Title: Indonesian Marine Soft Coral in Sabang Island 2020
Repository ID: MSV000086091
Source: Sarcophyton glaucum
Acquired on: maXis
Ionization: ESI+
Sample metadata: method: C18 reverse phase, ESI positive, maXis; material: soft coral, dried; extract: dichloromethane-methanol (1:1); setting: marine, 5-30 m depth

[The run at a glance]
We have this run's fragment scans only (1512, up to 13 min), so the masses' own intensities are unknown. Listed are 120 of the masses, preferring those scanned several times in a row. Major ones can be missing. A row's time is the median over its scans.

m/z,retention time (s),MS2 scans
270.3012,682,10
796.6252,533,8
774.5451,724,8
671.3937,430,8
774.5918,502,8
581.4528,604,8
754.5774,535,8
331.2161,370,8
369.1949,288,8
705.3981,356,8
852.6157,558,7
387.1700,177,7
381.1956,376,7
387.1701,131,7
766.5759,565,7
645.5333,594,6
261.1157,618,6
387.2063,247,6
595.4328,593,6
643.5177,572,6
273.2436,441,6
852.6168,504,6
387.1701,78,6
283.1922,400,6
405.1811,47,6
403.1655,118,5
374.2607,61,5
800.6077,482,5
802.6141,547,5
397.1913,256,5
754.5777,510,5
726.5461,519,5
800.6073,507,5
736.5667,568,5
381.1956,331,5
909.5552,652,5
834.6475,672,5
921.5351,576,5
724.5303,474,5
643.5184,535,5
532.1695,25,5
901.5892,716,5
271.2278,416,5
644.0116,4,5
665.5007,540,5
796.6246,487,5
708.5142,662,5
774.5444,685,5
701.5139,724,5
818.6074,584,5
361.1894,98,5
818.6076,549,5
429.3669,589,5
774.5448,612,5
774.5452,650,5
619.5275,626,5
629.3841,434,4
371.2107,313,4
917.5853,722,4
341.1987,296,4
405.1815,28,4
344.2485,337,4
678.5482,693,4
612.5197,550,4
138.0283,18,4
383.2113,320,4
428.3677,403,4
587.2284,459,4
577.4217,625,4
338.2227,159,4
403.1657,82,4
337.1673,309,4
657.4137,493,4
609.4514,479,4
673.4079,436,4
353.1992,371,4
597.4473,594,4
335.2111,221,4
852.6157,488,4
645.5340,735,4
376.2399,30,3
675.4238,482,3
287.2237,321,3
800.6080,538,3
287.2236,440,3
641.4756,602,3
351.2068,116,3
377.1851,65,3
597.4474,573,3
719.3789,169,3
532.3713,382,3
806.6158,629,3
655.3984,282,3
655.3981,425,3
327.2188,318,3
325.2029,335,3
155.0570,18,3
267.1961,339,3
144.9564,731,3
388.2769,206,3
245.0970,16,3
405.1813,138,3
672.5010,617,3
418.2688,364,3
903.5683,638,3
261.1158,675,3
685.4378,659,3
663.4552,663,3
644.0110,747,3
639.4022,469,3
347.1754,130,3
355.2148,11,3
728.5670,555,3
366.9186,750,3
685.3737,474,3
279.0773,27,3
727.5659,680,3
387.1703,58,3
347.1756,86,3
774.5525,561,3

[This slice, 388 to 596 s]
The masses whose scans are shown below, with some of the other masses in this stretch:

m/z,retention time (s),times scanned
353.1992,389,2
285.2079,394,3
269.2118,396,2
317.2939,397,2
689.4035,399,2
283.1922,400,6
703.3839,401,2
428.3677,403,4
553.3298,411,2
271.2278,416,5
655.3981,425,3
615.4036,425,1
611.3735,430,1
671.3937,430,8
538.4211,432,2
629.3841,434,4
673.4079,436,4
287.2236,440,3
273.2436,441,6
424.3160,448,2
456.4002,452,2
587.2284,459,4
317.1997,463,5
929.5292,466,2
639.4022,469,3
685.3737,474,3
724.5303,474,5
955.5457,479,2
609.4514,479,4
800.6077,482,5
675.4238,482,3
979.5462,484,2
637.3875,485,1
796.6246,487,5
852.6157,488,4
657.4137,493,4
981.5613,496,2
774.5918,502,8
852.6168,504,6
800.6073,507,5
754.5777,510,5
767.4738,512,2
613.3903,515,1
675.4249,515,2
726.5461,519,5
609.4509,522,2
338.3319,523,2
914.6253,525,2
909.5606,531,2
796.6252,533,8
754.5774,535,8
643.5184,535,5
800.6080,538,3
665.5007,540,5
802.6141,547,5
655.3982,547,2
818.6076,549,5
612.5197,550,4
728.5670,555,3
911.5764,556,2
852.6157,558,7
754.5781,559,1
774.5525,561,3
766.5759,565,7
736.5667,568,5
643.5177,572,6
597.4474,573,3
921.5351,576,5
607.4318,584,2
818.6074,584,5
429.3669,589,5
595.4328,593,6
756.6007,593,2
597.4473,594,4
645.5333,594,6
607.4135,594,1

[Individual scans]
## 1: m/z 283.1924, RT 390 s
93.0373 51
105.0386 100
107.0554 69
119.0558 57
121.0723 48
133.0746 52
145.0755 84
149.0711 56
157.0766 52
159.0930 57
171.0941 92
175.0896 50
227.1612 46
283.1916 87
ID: Small ions: 145.0755 C9H9N2+.

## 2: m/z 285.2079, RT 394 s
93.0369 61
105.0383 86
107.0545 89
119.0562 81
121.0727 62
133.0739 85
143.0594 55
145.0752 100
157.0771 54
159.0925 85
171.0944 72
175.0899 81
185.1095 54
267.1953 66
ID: Unknown.

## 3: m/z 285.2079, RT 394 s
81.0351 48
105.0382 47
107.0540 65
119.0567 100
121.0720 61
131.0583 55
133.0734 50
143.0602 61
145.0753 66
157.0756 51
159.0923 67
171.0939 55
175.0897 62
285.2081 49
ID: Small ions: 143.0602 C9H7N2+.

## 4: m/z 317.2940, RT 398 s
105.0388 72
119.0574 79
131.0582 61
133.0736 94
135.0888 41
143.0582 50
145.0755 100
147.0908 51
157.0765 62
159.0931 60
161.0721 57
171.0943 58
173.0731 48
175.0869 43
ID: No confident match or formula.

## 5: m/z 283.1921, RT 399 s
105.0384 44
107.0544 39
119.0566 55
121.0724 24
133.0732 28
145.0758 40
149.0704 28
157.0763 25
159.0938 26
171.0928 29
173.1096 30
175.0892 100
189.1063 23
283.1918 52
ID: Small ions: 145.0758 C9H9N2+.

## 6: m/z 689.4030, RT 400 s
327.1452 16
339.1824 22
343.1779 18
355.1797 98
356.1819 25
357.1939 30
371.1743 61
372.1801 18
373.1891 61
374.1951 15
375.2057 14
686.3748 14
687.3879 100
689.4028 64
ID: No annotation.

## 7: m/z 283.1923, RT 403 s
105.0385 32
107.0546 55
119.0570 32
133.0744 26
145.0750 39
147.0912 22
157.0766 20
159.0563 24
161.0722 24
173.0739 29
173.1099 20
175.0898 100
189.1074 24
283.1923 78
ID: Small ions: 147.0912 C9H11N2+.

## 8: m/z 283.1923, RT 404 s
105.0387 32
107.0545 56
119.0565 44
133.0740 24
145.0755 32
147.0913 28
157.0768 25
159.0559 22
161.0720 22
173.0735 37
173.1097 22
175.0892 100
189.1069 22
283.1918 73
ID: Small ions: 147.0913 C9H11N2+, 145.0755 C9H9N2+.

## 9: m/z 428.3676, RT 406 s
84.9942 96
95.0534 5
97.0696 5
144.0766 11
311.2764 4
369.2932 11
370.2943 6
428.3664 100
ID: Mass differences fit C3H9N to 369.2932. Small ions: 144.0766 C5H10N3O2+.

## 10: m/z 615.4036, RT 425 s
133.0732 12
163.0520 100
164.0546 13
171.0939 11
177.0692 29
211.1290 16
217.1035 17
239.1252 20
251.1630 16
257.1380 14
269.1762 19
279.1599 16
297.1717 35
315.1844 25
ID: Not annotated.

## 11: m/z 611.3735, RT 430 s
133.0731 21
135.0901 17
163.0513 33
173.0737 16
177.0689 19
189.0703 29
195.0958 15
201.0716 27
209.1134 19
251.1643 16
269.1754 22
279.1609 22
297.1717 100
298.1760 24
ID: No annotation.

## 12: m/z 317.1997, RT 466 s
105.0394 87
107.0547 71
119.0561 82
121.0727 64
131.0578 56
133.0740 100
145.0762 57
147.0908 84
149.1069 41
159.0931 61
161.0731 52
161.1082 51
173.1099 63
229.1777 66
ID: Small ions: 149.1069 C9H13N2+, 145.0762 C9H9N2+.

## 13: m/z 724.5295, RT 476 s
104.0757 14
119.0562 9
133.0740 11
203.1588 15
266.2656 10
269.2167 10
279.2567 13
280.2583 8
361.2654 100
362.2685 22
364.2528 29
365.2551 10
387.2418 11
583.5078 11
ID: Best ion formula, uncertain: C41H75NO7P+.
Fragment ions:
- 583.5078 C39H67O3+
- 387.2418 C23H33NO4+•

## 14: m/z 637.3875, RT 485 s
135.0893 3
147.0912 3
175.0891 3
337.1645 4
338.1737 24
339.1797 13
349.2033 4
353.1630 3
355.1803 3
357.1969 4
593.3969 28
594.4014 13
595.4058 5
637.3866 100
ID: Mass differences fit CO2 to 593.3969. Small ions: 147.0912 C9H11N2+.

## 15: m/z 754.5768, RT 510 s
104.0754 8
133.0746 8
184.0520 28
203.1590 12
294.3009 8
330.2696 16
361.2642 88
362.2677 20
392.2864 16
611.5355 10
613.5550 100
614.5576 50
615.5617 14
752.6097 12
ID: Best ion formula, uncertain: C43H81NO7P+.

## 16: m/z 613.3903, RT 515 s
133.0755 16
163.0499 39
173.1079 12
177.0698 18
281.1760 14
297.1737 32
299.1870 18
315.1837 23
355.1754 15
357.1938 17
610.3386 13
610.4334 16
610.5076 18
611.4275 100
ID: Small ions: 173.1079 C11H13N2+.

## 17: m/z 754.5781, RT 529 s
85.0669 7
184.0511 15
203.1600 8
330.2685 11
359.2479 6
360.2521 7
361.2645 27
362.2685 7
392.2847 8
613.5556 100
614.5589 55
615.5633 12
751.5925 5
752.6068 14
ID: Best ion formula, uncertain: C43H81NO7P+.
Fragment ions:
- 613.5556 C41H73O3+
- 360.2521 C22H34NO3+
- 184.0511 C12H8O2+•

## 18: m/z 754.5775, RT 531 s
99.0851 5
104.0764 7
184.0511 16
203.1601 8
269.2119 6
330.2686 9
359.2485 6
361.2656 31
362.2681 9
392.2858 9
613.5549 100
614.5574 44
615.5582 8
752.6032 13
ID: Best ion formula, uncertain: C43H81NO7P+.
Fragment ions:
- 613.5549 C41H73O3+
- 269.2119 C16H29O3+
- 184.0511 C12H8O2+•

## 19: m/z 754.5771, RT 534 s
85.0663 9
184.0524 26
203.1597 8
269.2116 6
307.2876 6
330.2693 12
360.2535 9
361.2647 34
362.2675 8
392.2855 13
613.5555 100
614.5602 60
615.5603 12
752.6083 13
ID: Best ion formula, uncertain: C43H81NO7P+.
Fragment ions:
- 613.5555 C41H73O3+
- 360.2535 C22H34NO3+
- 269.2116 C16H29O3+

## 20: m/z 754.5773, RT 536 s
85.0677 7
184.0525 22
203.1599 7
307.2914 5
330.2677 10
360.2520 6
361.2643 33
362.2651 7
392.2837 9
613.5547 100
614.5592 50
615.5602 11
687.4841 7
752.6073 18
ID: Best ion formula, uncertain: C43H81NO7P+.
Fragment ions:
- 613.5547 C41H73O3+
- 360.2520 C22H34NO3+

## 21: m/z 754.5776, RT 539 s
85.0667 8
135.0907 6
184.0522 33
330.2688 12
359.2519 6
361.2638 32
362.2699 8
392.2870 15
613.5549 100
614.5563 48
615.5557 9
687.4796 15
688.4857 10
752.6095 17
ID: Best ion formula, uncertain: C43H81NO7P+.
Fragment ions:
- 613.5549 C41H73O3+

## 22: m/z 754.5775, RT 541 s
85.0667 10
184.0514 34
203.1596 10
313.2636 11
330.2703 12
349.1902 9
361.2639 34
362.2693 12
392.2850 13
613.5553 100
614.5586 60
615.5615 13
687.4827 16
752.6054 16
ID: Best ion formula, uncertain: C43H81NO7P+.

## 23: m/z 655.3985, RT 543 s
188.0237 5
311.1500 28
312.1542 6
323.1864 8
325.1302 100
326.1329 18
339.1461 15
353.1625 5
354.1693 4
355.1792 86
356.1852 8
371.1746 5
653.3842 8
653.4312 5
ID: Best ion formula, uncertain: C40H56NaO6+. The call may need more than this one scan. Some main peaks are unassigned, so the spectrum may be mixed.

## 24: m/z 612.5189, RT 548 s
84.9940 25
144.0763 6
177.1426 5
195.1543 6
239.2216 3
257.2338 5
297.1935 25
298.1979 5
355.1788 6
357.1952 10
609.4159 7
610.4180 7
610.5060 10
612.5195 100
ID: Small ions: 144.0763 C5H10N3O2+.

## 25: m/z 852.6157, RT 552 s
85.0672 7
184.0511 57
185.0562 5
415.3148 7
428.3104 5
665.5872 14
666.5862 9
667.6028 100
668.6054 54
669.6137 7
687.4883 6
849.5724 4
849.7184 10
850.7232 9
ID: Best ion formula, uncertain: C48H87NO9P+.
Fragment ions:
- 667.6028 C45H79O3+
- 665.5872 C45H77O3+
- 184.0511 C12H8O2+•

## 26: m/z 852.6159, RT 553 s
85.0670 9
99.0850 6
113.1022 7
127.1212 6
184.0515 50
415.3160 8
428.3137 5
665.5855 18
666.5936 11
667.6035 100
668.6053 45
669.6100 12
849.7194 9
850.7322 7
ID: Best ion formula, uncertain: C48H87NO9P+.
Fragment ions:
- 667.6035 C45H79O3+
- 666.5936 C41H81NO3P+
- 428.3137 C20H47NO6P+

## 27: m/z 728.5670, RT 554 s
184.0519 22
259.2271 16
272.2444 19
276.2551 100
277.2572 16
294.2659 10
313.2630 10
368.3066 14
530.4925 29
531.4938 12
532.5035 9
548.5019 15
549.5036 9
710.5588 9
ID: Best ion formula, uncertain: C41H78NO9+. This scan alone may not settle the call.

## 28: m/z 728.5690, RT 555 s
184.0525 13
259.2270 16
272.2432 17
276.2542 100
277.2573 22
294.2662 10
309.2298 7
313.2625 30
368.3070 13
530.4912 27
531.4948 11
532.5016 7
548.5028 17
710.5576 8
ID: Likely the lipid HexCer 35:2;O3 (C41H77NO9, [M+H]+).
Fragment ions:
- 710.5576 C41H76NO8+ loss of H2O
- 548.5028 C35H66NO3+
- 368.3070 C26H40O+•
- 276.2542 C15H34NO3+
- 259.2270 C15H31O3+
- 184.0525 C12H8O2+•

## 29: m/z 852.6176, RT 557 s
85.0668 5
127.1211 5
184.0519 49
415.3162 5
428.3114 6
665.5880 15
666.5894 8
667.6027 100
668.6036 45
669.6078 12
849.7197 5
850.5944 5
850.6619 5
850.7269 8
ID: Best ion formula, uncertain: C48H87NO9P+.
Fragment ions:
- 667.6027 C45H79O3+
- 665.5880 C45H77O3+

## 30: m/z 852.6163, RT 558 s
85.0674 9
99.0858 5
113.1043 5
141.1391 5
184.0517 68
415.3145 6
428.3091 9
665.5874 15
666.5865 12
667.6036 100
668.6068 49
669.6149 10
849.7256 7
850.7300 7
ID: Best ion formula, uncertain: C48H87NO9P+.
Fragment ions:
- 667.6036 C45H79O3+
- 665.5874 C45H77O3+

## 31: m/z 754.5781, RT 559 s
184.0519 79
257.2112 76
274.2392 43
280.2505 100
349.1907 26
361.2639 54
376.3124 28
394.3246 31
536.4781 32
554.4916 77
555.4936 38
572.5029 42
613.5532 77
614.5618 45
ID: No confident match or formula.

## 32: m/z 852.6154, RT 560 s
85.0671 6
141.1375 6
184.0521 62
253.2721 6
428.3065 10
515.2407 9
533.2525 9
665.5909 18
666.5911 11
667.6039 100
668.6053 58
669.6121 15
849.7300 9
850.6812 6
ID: Best ion formula, uncertain: C48H87NO9P+.
Fragment ions:
- 667.6039 C45H79O3+
- 515.2407 C25H40O9P+

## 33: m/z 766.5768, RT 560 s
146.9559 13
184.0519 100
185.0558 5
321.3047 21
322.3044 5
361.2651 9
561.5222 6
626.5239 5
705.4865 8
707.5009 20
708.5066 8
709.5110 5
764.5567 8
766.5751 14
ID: Best ion formula, uncertain: C44H81NO7P+. The call may need more than this one scan.
Fragment ions:
- 766.5751 C44H81NO7P+ precursor
- 707.5009 C41H72O7P+ loss of C3H9N
- 561.5222 C37H69O3+

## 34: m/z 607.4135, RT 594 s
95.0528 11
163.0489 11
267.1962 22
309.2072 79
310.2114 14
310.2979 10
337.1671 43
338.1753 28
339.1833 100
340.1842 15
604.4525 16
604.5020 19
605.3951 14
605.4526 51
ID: Unassigned.

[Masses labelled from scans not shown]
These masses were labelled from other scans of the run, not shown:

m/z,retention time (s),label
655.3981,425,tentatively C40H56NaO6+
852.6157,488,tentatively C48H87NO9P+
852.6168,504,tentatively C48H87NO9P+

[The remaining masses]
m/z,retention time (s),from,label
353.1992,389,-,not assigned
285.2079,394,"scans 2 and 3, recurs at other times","not assigned (perhaps background, or a peak's tail)"
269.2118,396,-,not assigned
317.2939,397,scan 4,not assigned
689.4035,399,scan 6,not assigned
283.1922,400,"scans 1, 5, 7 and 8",not assigned
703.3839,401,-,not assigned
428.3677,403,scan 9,not assigned
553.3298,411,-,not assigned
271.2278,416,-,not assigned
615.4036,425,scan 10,not assigned
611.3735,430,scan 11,not assigned
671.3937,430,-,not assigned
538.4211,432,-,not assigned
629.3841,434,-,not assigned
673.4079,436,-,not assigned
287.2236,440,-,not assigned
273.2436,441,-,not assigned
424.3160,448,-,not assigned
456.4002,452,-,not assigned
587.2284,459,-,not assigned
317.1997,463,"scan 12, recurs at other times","not assigned (perhaps background, or a peak's tail)"
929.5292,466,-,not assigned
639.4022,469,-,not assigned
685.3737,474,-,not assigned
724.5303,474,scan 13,tentatively C41H75NO7P+
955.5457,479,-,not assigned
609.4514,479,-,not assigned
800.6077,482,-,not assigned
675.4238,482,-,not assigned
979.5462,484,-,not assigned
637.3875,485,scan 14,not assigned
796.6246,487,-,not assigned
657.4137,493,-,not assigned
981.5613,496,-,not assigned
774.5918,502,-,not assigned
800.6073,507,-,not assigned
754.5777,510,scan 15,tentatively C43H81NO7P+
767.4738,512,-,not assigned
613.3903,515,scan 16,not assigned
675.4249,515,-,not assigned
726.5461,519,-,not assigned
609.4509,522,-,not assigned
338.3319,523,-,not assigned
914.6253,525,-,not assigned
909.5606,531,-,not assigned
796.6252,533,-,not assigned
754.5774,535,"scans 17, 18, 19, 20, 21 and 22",tentatively C43H81NO7P+
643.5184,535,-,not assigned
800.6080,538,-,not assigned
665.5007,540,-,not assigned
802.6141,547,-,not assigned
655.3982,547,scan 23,tentatively C40H56NaO6+ (the spectrum may be mixed)
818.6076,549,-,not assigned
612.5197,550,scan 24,not assigned
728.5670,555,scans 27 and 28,"likely HexCer 35:2;O3, C41H77NO9 [M+H]+"
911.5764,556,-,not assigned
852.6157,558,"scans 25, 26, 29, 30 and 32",tentatively C48H87NO9P+
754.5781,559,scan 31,not assigned
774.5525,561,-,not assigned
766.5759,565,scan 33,tentatively C44H81NO7P+
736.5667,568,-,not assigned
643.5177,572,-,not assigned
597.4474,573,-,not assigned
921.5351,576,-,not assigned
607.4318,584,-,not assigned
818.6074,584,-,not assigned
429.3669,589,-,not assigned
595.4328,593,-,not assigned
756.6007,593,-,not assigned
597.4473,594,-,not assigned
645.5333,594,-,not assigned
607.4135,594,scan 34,not assigned